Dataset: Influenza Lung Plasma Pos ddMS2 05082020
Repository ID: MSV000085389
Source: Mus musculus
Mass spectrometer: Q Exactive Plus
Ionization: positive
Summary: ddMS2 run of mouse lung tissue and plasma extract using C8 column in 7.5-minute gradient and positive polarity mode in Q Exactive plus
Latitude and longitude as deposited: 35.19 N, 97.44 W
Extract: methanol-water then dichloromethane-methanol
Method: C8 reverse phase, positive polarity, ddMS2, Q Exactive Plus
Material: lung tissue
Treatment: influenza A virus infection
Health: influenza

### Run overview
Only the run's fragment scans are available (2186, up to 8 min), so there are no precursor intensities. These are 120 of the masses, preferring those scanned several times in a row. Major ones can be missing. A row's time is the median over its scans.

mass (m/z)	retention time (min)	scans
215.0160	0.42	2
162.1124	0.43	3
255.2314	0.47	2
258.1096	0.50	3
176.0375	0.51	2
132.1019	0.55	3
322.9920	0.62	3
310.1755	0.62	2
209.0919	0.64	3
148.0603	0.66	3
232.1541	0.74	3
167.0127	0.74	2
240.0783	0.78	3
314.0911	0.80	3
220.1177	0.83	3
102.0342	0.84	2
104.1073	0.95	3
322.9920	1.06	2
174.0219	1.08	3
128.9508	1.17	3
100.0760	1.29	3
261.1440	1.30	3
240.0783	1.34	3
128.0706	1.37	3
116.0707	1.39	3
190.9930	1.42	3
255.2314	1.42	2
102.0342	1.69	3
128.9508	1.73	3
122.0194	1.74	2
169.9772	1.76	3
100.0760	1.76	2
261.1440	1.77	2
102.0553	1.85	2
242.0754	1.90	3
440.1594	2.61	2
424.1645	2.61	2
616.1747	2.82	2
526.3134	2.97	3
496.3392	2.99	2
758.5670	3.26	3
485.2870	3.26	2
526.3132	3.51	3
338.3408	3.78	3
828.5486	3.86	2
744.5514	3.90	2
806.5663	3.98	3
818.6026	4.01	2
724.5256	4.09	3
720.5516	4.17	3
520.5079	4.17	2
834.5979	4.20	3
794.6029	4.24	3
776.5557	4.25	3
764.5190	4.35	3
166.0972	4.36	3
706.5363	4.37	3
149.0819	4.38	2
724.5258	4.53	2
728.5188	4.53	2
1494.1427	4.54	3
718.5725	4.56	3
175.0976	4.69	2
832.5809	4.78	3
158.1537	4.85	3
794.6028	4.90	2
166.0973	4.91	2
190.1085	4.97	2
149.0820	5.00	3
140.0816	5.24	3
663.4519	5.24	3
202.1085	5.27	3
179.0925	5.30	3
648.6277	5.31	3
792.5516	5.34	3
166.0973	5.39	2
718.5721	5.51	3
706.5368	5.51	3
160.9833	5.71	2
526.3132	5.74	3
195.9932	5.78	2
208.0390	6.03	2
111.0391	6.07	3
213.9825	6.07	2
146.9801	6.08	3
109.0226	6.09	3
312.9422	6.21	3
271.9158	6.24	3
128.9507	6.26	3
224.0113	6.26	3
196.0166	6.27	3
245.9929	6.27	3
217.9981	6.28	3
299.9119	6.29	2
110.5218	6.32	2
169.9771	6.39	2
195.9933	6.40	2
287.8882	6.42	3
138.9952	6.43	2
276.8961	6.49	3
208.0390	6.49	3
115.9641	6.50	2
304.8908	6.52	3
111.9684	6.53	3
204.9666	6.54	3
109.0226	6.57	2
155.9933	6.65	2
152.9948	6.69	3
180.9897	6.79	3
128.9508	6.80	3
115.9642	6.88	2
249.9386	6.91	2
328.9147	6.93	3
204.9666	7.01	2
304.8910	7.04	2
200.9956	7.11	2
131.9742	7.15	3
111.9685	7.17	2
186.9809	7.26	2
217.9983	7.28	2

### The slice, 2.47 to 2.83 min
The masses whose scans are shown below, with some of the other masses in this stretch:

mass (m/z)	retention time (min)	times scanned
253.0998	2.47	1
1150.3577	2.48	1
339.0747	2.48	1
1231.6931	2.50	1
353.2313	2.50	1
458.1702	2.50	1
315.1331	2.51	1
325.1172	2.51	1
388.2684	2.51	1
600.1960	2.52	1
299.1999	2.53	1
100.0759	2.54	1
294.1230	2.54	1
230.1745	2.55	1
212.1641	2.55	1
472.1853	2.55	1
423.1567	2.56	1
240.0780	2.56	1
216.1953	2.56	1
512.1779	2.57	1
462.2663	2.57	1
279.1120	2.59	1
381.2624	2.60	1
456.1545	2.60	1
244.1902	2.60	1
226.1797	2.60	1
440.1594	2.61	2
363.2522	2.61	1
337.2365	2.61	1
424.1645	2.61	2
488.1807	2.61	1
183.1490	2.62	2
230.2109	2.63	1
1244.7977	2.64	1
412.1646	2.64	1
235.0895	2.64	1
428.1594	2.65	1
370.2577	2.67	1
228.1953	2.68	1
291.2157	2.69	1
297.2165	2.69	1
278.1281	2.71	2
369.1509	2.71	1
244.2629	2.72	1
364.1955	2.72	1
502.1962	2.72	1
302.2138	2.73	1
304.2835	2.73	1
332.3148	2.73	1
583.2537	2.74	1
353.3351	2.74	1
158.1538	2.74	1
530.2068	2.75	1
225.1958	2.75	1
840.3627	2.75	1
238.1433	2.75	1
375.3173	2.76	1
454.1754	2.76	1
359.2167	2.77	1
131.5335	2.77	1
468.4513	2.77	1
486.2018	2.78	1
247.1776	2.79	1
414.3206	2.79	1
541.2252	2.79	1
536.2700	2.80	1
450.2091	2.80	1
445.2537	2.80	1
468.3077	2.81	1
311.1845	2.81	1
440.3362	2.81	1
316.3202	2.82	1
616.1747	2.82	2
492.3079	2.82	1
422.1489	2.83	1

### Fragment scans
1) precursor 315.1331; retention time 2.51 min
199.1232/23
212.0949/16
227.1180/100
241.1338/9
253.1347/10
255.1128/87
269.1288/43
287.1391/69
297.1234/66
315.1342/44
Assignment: Tentatively C=CC1=C(C)C(=O)NC1=Cc1[nH]c(C=O)c(CCC(=O)O)c1C or a related isomer (C17H18N2O4, [M+H]+). Likely class: Tetrapyrroles and derivatives.
Peaks:
199.1232: C13H15N2+
212.0949: C13H12N2O+•
227.1180: C14H15N2O+ (C3H4O3 lost)
241.1338: C15H17N2O+ (C2H2O3 lost)
253.1347: C16H17N2O+ (CH2O3 lost)
255.1128: C15H15N2O2+ (C2H4O2 lost)
269.1288: C16H17N2O2+ (CH2O2 lost)
287.1391: C16H19N2O3+ (CO lost)
297.1234: C17H17N2O3+ (H2O lost)
315.1342: precursor
Candidates for C17H18N2O4 [M+H]+, with the chance of each:
0.41 C=CC1=C(C)C(=O)NC1=Cc1[nH]c(C=O)c(CCC(=O)O)c1C
0.23 C=CC1=C(C)C(=Cc2[nH]c(C=O)c(CCC(=O)O)c2C)NC1=O
0.36 not listed

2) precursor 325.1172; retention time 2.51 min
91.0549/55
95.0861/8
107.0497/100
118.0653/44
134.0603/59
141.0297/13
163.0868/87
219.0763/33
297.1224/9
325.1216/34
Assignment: Likely formula C18H16N2O4 ([M+H]+, ion C18H17N2O4+).
Peaks:
91.0549: C7H7+
95.0861: C7H11+
107.0497: C7H7O+
118.0653: C8H8N+
134.0603: C8H8NO+
141.0297: C5H5N2O3+
163.0868: C9H11N2O+
219.0763: C11H11N2O3+
325.1216: precursor

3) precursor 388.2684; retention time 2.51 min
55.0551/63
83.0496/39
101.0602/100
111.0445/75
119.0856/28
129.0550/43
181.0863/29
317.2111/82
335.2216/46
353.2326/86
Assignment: Tentatively 6-keto-PGF1a, CCCCCC(O)C=CC1C(O)CC(O)C1CC(=O)CCCCC(=O)O (C20H34O6, [M+NH4]+). Likely class: Fatty Acyls.
Peaks:
55.0551: C4H7+
83.0496: C5H7O+
101.0602: C5H9O2+
111.0445: C6H7O2+
119.0856: C9H11+
129.0550: C6H9O3+
181.0863: C10H13O3+
317.2111: C20H29O3+
335.2216: C20H31O4+ (2 H2O + NH3 lost)
353.2326: C20H33O5+ (H2O + NH3 lost)
Candidates for C20H34O6 [M+NH4]+, with the chance of each:
0.61 6-keto-PGF1a, CCCCCC(O)C=CC1C(O)CC(O)C1CC(=O)CCCCC(=O)O
0.05 CCCCCC(O)C=CC1C(O)CC2OC(C(O)CCCC(=O)O)CC21
0.04 CCCCCC=CCC(O)C=CC(O)C1CC(O)C(CCCC(=O)O)O1
0.30 not listed

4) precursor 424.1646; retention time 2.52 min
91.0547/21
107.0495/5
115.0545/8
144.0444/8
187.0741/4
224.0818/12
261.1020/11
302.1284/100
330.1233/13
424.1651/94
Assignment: Composition C26H22N3O3+; not identified further.

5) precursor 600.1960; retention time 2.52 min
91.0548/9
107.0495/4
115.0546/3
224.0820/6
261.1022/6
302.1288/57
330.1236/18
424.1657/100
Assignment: Tentatively O=C(O)C1OC(Oc2c(Cc3ccc(O)cc3)nc3c(Cc4ccccc4)nc(-c4ccc(O)cc4)cn23)C(O)C(O)C1O or a related isomer (C32H29N3O9, [M+H]+).
Peaks:
91.0548: C7H7+
224.0820: C13H10N3O+
261.1022: C17H13N2O+
302.1288: C19H16N3O+
330.1236: C20H16N3O2+
424.1657: C26H22N3O3+
Candidates for C32H29N3O9 [M+H]+, with the chance of each:
0.39 O=C(O)C1OC(Oc2c(Cc3ccc(O)cc3)nc3c(Cc4ccccc4)nc(-c4ccc(O)cc4)cn23)C(O)C(O)C1O
0.61 not listed

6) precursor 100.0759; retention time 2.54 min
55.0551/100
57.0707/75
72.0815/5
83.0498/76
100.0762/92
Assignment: Composition C5H10NO+; not identified further.
Peaks:
55.0551: C4H7+ (CH3NO lost)
57.0707: C4H9+ (HNCO lost)
72.0815: C4H10N+ (CO lost)
83.0498: C5H7O+ (NH3 lost)
100.0762: precursor

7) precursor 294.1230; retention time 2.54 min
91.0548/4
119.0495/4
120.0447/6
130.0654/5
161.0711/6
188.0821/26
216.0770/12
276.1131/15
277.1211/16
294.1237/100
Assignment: Tentatively 4-(6-benzyl-4-hydroxy-5-iminopyrazin-2-yl)phenol, N=c1c(Cc2ccccc2)nc(-c2ccc(O)cc2)cn1O (C17H15N3O2, [M+H]+).
Peaks:
91.0548: C7H7+
119.0495: C8H7O+
120.0447: C7H6NO+
130.0654: C9H8N+
161.0711: C9H9N2O+
188.0821: C10H10N3O+
216.0770: C11H10N3O2+ (C6H6 lost)
276.1131: C17H14N3O+ (H2O lost)
277.1211: C17H15N3O+•
294.1237: precursor
Candidates for C17H15N3O2 [M+H]+, with the chance of each:
0.56 4-(6-benzyl-4-hydroxy-5-iminopyrazin-2-yl)phenol, N=c1c(Cc2ccccc2)nc(-c2ccc(O)cc2)cn1O
0.03 N=c1c(Cc2ccccc2)nc(-c2cccc(O)c2)cn1O (in silico)
0.41 not listed

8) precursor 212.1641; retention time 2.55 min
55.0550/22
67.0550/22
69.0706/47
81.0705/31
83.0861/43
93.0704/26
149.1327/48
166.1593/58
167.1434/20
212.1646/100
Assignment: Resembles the [M+H-H2O]+ spectrum of Dodecanedioic acid (O=C(O)CCCCCCCCCCC(=O)O, m/z 213.1485); the precursor differs by +HN -O. That gives C12H22NO2+. Treat the relationship as a lead only.
Peaks:
55.0550: C4H7+
67.0550: C5H7+
69.0706: C5H9+
81.0705: C6H9+
83.0861: C6H11+
93.0704: C7H9+
149.1327: C11H17+ (CH5NO2 lost)
166.1593: C11H20N+ (CH2O2 lost)
167.1434: C11H19O+ (CH3NO lost)
212.1646: precursor

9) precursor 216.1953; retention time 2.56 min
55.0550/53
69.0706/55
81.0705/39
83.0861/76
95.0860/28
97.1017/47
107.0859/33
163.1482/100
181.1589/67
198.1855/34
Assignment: Composition C12H26NO2+; not identified further. Likely class: Fatty Acyls.
Peaks:
55.0550: C4H7+
69.0706: C5H9+
81.0705: C6H9+
83.0861: C6H11+
95.0860: C7H11+
97.1017: C7H13+
107.0859: C8H11+
163.1482: C12H19+ (2 H2O + NH3 lost)
181.1589: C12H21O+ (H2O + NH3 lost)
198.1855: C12H24NO+ (H2O lost)

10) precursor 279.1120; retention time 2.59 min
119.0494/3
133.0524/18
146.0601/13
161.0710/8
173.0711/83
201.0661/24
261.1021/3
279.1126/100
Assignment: Likely formula C17H14N2O2 ([M+H]+, ion C17H15N2O2+).
Peaks:
133.0524: C8H7NO+•
146.0601: C9H8NO+
161.0710: C9H9N2O+
173.0711: C10H9N2O+
201.0661: C11H9N2O2+ (C6H6 lost)
279.1126: precursor
Candidates for C17H14N2O2 [M+H]+, with the chance of each:
0.15 3-benzyl-5-(4-hydroxyphenyl)-1H-pyrazin-2-one, O=c1[nH]cc(-c2ccc(O)cc2)nc1Cc1ccccc1
0.85 not listed

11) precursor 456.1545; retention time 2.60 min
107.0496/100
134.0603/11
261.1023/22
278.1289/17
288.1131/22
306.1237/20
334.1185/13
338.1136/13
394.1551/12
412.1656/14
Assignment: Likely formula C26H21N3O5 ([M+H]+, ion C26H22N3O5+).
Peaks:
107.0496: C7H7O+
134.0603: C8H8NO+
261.1023: C17H13N2O+
278.1289: C17H16N3O+
288.1131: C18H14N3O+
306.1237: C18H16N3O2+
334.1185: C19H16N3O3+
338.1136: C18H16N3O4+
394.1551: C25H20N3O2+ (CH2O3 lost)
412.1656: C25H22N3O3+ (CO2 lost)
Candidates for C26H21N3O5 [M+H]+, with the chance of each:
0.27 c2-hydroperoxy-coelenterazine, O=C1N2C=C(c3ccc(O)cc3)N=C(Cc3ccccc3)C2=NC1(Cc1ccc(O)cc1)OO
0.25 coelenterazine dioxetanone, O=C1OOC1(Cc1ccc(O)cc1)Nc1ncc(-c2ccc(O)cc2)nc1Cc1ccccc1
0.48 not listed

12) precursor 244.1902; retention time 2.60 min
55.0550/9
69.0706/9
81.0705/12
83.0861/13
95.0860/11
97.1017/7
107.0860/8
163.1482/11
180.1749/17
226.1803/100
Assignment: Likely formula C13H25NO3 ([M+H]+, ion C13H26NO3+).
Peaks:
55.0550: C4H7+
69.0706: C5H9+
81.0705: C6H9+
83.0861: C6H11+
95.0860: C7H11+
97.1017: C7H13+
107.0860: C8H11+
163.1482: C12H19+
180.1749: C12H22N+ (CH2O2 + H2O lost)
226.1803: C13H24NO2+ (H2O lost)
Candidates for C13H25NO3 [M+H]+, with the chance of each:
0.21 13-amino-13-oxotridecanoic acid, NC(=O)CCCCCCCCCCCC(=O)O (in silico)
0.79 not listed

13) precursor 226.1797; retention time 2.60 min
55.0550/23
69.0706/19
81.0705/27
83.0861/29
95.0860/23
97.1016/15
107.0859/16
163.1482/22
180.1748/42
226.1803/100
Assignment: Elutes with scan 12, and the two masses fit one molecule, C13H25NO3, as [M+H]+ there and [M+H-H2O]+ here. So this ion is probably C13H24NO2+.
Peaks:
55.0550: C4H7+
69.0706: C5H9+
81.0705: C6H9+
83.0861: C6H11+
95.0860: C7H11+
97.1016: C7H13+
107.0859: C8H11+
163.1482: C12H19+ (CH5NO2 lost)
180.1748: C12H22N+ (CH2O2 lost)
226.1803: precursor

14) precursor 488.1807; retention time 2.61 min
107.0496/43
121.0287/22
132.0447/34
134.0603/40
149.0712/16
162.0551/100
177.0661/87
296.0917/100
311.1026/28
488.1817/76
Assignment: Likely formula C27H25N3O6 ([M+H]+, ion C27H26N3O6+). This scan alone may not settle the call.
Peaks:
107.0496: C7H7O+
121.0287: C7H5O2+
132.0447: C8H6NO+
134.0603: C8H8NO+
149.0712: C8H9N2O+
162.0551: C9H8NO2+
177.0661: C9H9N2O2+
296.0917: C17H14NO4+
311.1026: C17H15N2O4+
488.1817: precursor

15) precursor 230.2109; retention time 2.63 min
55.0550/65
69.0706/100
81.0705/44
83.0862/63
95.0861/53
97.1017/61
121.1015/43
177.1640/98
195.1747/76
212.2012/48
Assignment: Likely formula C13H27NO2 ([M+H]+, ion C13H28NO2+). Likely class: Fatty Acyls.
Peaks:
55.0550: C4H7+
69.0706: C5H9+
81.0705: C6H9+
83.0862: C6H11+
95.0861: C7H11+
97.1017: C7H13+
121.1015: C9H13+
177.1640: C13H21+ (2 H2O + NH3 lost)
195.1747: C13H23O+ (H2O + NH3 lost)
212.2012: C13H26NO+ (H2O lost)
Candidates for C13H27NO2 [M+H]+, with the chance of each:
0.07 NC(=O)CCCCCCCCCCCCO (in silico)
0.05 13-amino-tridecanoic acid, NCCCCCCCCCCCCC(=O)O
0.05 12-aminotridecanoic acid, CC(N)CCCCCCCCCCC(=O)O
0.83 not listed

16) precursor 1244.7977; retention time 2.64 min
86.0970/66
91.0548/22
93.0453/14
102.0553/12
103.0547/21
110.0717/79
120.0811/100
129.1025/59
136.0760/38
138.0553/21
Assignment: Small ions: 120.0811 C8H10N+, 110.0717 C5H8N3+, 103.0547 C8H7+, 102.0553 C4H8NO2+, 93.0453 C5H5N2+, 91.0548 C7H7+, 86.0970 C5H12N+. Commonly read as 120.0811 (phenylalanine immonium), 110.0717 (histidine immonium), 91.0548 (benzyl or tropylium), though other structures fit.

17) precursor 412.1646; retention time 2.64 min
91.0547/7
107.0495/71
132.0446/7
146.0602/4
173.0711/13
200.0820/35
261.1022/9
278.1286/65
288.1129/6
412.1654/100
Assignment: [M+H]+ of Coelenteramide (C25H21N3O3); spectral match. OC(Cc1ccc(O)cc1)=Nc1ncc(-c2ccc(O)cc2)nc1Cc1ccccc1.
Peaks:
91.0547: C7H7+ benzyl/tropylium
107.0495: C7H7O+ hydroxybenzyl
200.0820: C11H10N3O+
261.1022: C17H13N2O+ (*c1ncc(-c2ccc(O)cc2)nc1Cc1ccccc1)
412.1654: precursor

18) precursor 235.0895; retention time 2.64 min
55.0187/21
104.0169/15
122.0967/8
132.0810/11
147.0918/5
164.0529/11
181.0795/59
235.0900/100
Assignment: Likely formula C12H14N2OS ([M+H]+, ion C12H15N2OS+). Likely class: Benzene and substituted derivatives.
Peaks:
55.0187: C3H3O+
104.0169: C3H6NOS+
122.0967: C8H12N+
132.0810: C9H10N+
147.0918: C9H11N2+ (C3H4OS lost)
164.0529: C9H10NS+ (C3H5NO lost)
181.0795: C9H13N2S+ (C3H2O lost)
235.0900: precursor
Candidates for C12H14N2OS [M+H]+, with the chance of each:
0.49 2-(2,6-dimethylphenyl)imino-1,3-thiazinan-4-one, Cc1cccc(C)c1N=C1NC(=O)CCS1
0.13 2-(2,4-dimethylphenyl)imino-1,3-thiazinan-4-one, Cc1ccc(N=C2NC(=O)CCS2)c(C)c1
0.38 not listed

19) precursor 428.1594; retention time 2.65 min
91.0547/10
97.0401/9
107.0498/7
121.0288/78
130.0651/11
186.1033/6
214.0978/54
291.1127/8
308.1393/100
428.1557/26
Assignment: Likely formula C25H21N3O4 ([M+H]+, ion C25H22N3O4+).
Peaks:
91.0547: C7H7+
97.0401: C4H5N2O+
107.0498: C7H7O+
121.0288: C7H5O2+
130.0651: C9H8N+
186.1033: C11H12N3+
214.0978: C12H12N3O+
291.1127: C18H15N2O2+
308.1393: C18H18N3O2+

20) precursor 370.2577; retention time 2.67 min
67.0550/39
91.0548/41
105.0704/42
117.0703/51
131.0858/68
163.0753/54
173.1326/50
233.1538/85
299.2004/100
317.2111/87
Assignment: [M+NH4]+ of C20H32O5; probably Prostaglandin E2, CCCCCC(O)C=CC1C(O)CC(=O)C1CC=CCCCC(=O)O or a near isomer. Likely class: Fatty Acyls.
Peaks:
67.0550: C5H7+
91.0548: C7H7+
105.0704: C8H9+
117.0703: C9H9+
131.0858: C10H11+
163.0753: C10H11O2+
173.1326: C13H17+
299.2004: C20H27O2+
317.2111: C20H29O3+ (2 H2O + NH3 lost)
Candidates for C20H32O5 [M+NH4]+, with the chance of each:
0.34 Prostaglandin E2, CCCCCC(O)C=CC1C(O)CC(=O)C1CC=CCCCC(=O)O
0.06 PGI2, CCCCCC(O)C=CC1C(O)CC2OC(=CCCCC(=O)O)CC21
0.06 CCCCCC=CCC(O)C=CC1C(=O)CC(O)C1CCCC(=O)O
0.04 CCCCC(O)CC=CC1C(O)CC(=O)C1CC=CCCCC(=O)O
0.03 CCCCCC(O)C=CC1C(O)CC2OCC(=CCCCC(=O)O)C21
0.47 not listed

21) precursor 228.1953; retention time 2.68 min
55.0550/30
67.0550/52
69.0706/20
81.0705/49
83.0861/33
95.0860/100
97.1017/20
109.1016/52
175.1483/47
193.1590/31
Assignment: Composition C13H26NO2+; not identified further.
Peaks:
55.0550: C4H7+
67.0550: C5H7+
69.0706: C5H9+
81.0705: C6H9+
83.0861: C6H11+
95.0860: C7H11+
97.1017: C7H13+
109.1016: C8H13+
175.1483: C13H19+ (2 H2O + NH3 lost)
193.1590: C13H21O+ (H2O + NH3 lost)

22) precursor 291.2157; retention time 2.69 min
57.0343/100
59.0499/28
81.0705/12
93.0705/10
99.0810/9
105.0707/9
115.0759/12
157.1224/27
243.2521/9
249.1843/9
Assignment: Likely formula C15H30O5 ([M+H]+, ion C15H31O5+).
Peaks:
57.0343: C3H5O+
59.0499: C3H7O+
81.0705: C6H9+
93.0705: C7H9+
99.0810: C6H11O+
105.0707: C8H9+
115.0759: C6H11O2+
157.1224: C9H17O2+
Candidates for C15H30O5 [M+H]+, with the chance of each:
0.38 C=CCOCC(C)OCC(C)OCC(C)OCC(C)O
0.23 2-[2-[2-(2-prop-2-enoxypropoxy)propoxy]propoxy]propan-1-ol, C=CCOC(C)COC(C)COC(C)COC(C)CO
0.03 C=CCOCC(CC)(CO)COCC(CC)(CO)CO
0.36 not listed

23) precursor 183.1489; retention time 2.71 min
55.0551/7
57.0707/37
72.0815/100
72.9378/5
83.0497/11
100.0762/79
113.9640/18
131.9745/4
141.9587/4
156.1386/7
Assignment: Composition C10H19N2O+; not identified further.
Peaks:
55.0551: C4H7+
57.0707: C4H9+
72.0815: C4H10N+
83.0497: C5H7O+
100.0762: C5H10NO+ (C5H9N lost)
156.1386: C9H18NO+ (HCN lost)

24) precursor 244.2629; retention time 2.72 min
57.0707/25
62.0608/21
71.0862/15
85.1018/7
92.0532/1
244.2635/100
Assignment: Composition C15H34NO+; not identified further.
Peaks:
57.0707: C4H9+
62.0608: C2H8NO+
71.0862: C5H11+
85.1018: C6H13+
244.2635: precursor

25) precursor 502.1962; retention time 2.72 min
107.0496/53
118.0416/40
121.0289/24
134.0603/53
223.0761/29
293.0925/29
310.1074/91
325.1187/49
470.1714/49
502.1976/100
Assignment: Likely formula C28H27N3O6 ([M+H]+, ion C28H28N3O6+). This scan alone may not settle the call.
Peaks:
107.0496: C7H7O+
118.0416: C8H6O+•
121.0289: C7H5O2+
134.0603: C8H8NO+
223.0761: C15H11O2+
293.0925: C17H13N2O3+
310.1074: C18H16NO4+
325.1187: C18H17N2O4+
470.1714: C27H24N3O5+ (CH4O lost)
502.1976: precursor

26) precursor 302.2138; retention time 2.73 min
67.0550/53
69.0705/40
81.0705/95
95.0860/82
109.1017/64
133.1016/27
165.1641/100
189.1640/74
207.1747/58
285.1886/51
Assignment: Tentative composition C16H32NO2S+.
Peaks:
67.0550: C5H7+
69.0705: C5H9+
81.0705: C6H9+
95.0860: C7H11+
109.1017: C8H13+
133.1016: C10H13+
165.1641: C12H21+
189.1640: C14H21+
207.1747: C14H23O+
285.1886: C16H29O2S+ (NH3 lost)

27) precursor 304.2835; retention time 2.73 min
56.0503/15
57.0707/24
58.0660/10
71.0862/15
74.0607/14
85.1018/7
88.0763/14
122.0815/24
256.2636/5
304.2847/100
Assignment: Likely formula C17H37NO3 ([M+H]+, ion C17H38NO3+). Likely class: Organonitrogen compounds.
Peaks:
56.0503: C3H6N+
57.0707: C4H9+
58.0660: C3H8N+
71.0862: C5H11+
74.0607: C3H8NO+
85.1018: C6H13+
88.0763: C4H10NO+
122.0815: C4H12NO3+
256.2636: C16H34NO+ (CH4O2 lost)
304.2847: precursor
Candidates for C17H37NO3 [M+H]+, with the chance of each:
0.49 N,N-bis(2-hydroxyethyl)tridecan-1-amine oxide, CCCCCCCCCCCCC[N+]([O-])(CCO)CCO
0.51 not listed

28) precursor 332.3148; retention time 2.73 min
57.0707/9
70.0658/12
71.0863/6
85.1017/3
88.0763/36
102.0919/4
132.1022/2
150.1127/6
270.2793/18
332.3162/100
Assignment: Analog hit: Lauryldiethanolamine | CCCCCCCCCCCCN(CCO)CCO | [M+H]+ | delta +58.0419 | +C3H6O. Ion C19H42NO3+, neutral C19H41NO3. Treat the relationship as a lead only.
Peaks:
57.0707: C4H9+
70.0658: C4H8N+
71.0863: C5H11+
85.1017: C6H13+
88.0763: C4H10NO+
102.0919: C5H12NO+
132.1022: C6H14NO2+
270.2793: C17H36NO+ (C2H6O2 lost)
332.3162: precursor

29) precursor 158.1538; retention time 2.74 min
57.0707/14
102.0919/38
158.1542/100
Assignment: Likely formula C9H19NO ([M+H]+, ion C9H20NO+).
Peaks:
57.0707: C4H9+
102.0919: C5H12NO+ (C4H8 lost)
158.1542: precursor

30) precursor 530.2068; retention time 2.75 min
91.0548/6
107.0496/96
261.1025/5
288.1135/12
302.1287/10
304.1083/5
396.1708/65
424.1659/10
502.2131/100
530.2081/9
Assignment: Small ions: 107.0496 C7H7O+, 91.0548 C7H7+.

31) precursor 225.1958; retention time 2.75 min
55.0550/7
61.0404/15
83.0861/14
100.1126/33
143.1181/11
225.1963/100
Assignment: Dicyclohexylurea, C13H24N2O, [M+H]+, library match (level 2). SMILES O=C(NC1CCCCC1)NC1CCCCC1.
Peaks:
55.0550: C4H7+
83.0861: C6H11+ (*C1CCCCC1)
100.1126: C6H14N+ (*NC1CCCCC1)
143.1181: C7H15N2O+ (*NC(=O)NC1CCCCC1)
225.1963: precursor

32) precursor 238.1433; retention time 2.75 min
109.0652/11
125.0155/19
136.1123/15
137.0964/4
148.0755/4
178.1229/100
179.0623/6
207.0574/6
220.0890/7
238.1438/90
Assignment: Likely formula C13H19NO3 ([M+H]+, ion C13H20NO3+). Likely class: Azoles.
Peaks:
109.0652: C7H9O+
136.1123: C9H14N+
137.0964: C9H13O+
178.1229: C11H16NO+ (C2H4O2 lost)
238.1438: precursor

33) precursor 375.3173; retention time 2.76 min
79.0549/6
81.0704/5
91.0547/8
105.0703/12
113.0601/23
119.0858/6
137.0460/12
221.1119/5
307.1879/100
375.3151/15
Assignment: Small ions: 119.0858 C9H11+, 113.0601 C6H9O2+, 105.0703 C8H9+, 91.0547 C7H7+, 79.0549 C6H7+.

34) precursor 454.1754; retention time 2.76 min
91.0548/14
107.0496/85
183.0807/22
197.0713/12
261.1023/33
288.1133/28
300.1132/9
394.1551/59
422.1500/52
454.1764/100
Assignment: Likely formula C27H23N3O4 ([M+H]+, ion C27H24N3O4+).
Peaks:
91.0548: C7H7+
107.0496: C7H7O+
183.0807: C13H11O+
197.0713: C12H9N2O+
261.1023: C17H13N2O+
288.1133: C18H14N3O+
300.1132: C19H14N3O+
394.1551: C25H20N3O2+ (C2H4O2 lost)
422.1500: C26H20N3O3+ (CH4O lost)
454.1764: precursor
Candidates for C27H23N3O4 [M+H]+, with the chance of each:
0.20 COC1(Cc2ccc(O)cc2)N=C2C(Cc3ccccc3)=NC(c3ccc(O)cc3)=CN2C1=O (in silico)
0.80 not listed

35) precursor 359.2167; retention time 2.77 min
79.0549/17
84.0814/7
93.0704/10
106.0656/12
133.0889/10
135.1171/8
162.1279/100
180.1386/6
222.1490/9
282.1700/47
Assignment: Likely formula C17H27NO6 ([M+NH4]+, ion C17H31N2O6+).
Peaks:
79.0549: C6H7+
84.0814: C5H10N+
93.0704: C7H9+
106.0656: C7H8N+
133.0889: C9H11N+•
135.1171: C10H15+
162.1279: C11H16N+
180.1386: C11H18NO+
222.1490: C13H20NO2+
282.1700: C15H24NO4+ (C2H7NO2 lost)

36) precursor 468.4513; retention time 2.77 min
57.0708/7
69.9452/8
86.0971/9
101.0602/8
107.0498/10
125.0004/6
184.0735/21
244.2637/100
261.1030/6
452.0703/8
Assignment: Small ions: 107.0498 C7H7O+, 101.0602 C5H9O2+, 86.0971 C5H12N+, 57.0708 C4H9+. Tentative formulas, best first: C28H58N3O2+ 0.19.

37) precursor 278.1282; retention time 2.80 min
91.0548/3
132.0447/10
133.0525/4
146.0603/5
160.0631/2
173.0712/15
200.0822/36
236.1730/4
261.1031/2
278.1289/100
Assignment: Tentative: Coelenteramine (C17H15N3O, [M+H]+), Nc1ncc(-c2ccc(O)cc2)nc1Cc1ccccc1, or a close isomer. (Phenols).
Peaks:
132.0447: C8H6NO+
146.0603: C9H8NO+
173.0712: C10H9N2O+
200.0822: C11H10N3O+ (C6H6 lost)
261.1031: C17H13N2O+ (NH3 lost)
278.1289: precursor

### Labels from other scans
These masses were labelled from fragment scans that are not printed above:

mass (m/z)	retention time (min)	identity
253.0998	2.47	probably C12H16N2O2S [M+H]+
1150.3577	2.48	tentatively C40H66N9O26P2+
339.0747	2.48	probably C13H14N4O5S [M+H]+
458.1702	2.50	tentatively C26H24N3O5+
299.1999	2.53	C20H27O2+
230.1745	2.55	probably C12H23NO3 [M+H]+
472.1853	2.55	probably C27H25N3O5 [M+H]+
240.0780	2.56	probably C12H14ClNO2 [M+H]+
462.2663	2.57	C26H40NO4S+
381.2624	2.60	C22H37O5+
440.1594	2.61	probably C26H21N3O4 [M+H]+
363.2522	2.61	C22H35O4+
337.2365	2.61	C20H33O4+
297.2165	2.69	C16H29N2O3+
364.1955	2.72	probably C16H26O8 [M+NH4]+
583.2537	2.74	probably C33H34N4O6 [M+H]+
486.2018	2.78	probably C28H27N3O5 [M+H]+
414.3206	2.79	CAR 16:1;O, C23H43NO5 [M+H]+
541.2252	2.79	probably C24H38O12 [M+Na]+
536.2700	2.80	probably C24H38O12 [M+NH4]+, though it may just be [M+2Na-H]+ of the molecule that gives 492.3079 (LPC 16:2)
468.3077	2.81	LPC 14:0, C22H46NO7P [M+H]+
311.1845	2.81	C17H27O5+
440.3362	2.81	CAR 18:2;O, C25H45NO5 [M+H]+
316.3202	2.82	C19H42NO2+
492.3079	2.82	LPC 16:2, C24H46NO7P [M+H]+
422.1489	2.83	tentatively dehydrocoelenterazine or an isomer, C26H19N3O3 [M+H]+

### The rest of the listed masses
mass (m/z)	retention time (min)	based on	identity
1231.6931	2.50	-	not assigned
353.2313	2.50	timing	probably [M+H-H2O]+ of the molecule that gives 388.2684 (tentatively 6-keto-PGF1a)
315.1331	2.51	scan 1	tentatively C=CC1=C(C)C(=O)NC1=Cc1[nH]c(C=O)c(CCC(=O)O)c1C or an isomer, C17H18N2O4 [M+H]+
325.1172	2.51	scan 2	probably C18H16N2O4 [M+H]+
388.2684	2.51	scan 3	tentatively 6-keto-PGF1a, C20H34O6 [M+NH4]+
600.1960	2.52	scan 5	tentatively O=C(O)C1OC(Oc2c(Cc3ccc(O)cc3)nc3c(Cc4ccccc4)nc(-c4ccc(O)cc4)cn23)C(O)C(O)C1O or an isomer, C32H29N3O9 [M+H]+
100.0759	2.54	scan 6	C5H10NO+
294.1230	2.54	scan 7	tentatively 4-(6-benzyl-4-hydroxy-5-iminopyrazin-2-yl)phenol, C17H15N3O2 [M+H]+
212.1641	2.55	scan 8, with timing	probably [M+H-H2O]+ of the molecule that gives 230.1745 (C12H23NO3)
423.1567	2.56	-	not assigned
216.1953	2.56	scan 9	C12H26NO2+
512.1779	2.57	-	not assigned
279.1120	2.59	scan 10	probably C17H14N2O2 [M+H]+
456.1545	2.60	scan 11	probably C26H21N3O5 [M+H]+
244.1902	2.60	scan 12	probably C13H25NO3 [M+H]+
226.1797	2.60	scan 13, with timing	probably [M+H-H2O]+ of the molecule that gives 244.1902 (C13H25NO3)
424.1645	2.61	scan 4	probably C26H22N3O3+
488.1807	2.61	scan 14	probably C27H25N3O6 [M+H]+
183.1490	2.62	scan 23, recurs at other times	C10H19N2O+ (perhaps background, or a peak's tail)
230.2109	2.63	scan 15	probably C13H27NO2 [M+H]+
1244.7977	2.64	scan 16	not assigned
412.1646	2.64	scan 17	putatively Coelenteramide, C25H21N3O3 [M+H]+
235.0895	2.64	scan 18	probably C12H14N2OS [M+H]+
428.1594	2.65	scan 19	probably C25H21N3O4 [M+H]+
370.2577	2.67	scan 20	likely Prostaglandin E2 or an isomer, C20H32O5 [M+NH4]+
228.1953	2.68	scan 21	C13H26NO2+
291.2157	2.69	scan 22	probably C15H30O5 [M+H]+
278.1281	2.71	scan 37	tentatively Coelenteramine or an isomer, C17H15N3O [M+H]+
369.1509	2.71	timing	probably [M+Na]+ of the molecule that gives 364.1955 (C16H26O8)
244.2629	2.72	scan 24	C15H34NO+
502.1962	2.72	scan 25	probably C28H27N3O6 [M+H]+
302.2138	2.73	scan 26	tentatively C16H32NO2S+
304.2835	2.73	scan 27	probably C17H37NO3 [M+H]+
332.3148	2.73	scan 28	probably C19H41NO3 [M+H]+
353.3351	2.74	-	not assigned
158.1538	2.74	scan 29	probably C9H19NO [M+H]+
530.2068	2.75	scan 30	not assigned
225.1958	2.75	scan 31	putatively Dicyclohexylurea, C13H24N2O [M+H]+, usually a lab contaminant
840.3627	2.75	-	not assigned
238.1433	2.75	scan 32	probably C13H19NO3 [M+H]+
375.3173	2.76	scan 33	not assigned
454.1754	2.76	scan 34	probably C27H23N3O4 [M+H]+
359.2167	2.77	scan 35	probably C17H27NO6 [M+NH4]+
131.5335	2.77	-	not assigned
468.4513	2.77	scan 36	not assigned
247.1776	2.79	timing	probably [M+Na]+ of the molecule that gives 225.1958 (putatively Dicyclohexylurea), usually a lab contaminant
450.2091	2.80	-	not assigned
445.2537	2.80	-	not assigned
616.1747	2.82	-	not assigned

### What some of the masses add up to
- At 2.51 min, 2 masses probably come from one molecule, tentatively 6-keto-PGF1a (C20H34O6): 388.2684 [M+NH4]+ and 353.2313 [M+H-H2O]+.
- At 2.55 min, 2 masses probably come from one molecule, C12H23NO3: 230.1745 [M+H]+ and 212.1641 [M+H-H2O]+.
- At 2.60 min, 2 masses probably come from one molecule, C13H25NO3: 244.1902 [M+H]+ and 226.1797 [M+H-H2O]+.
- At 2.72 min, 2 masses probably come from one molecule, C16H26O8: 364.1955 [M+NH4]+ and 369.1509 [M+Na]+.
- At 2.75 min, 2 masses probably come from one molecule, putatively Dicyclohexylurea (C13H24N2O), usually a lab contaminant: 225.1958 [M+H]+ and 247.1776 [M+Na]+.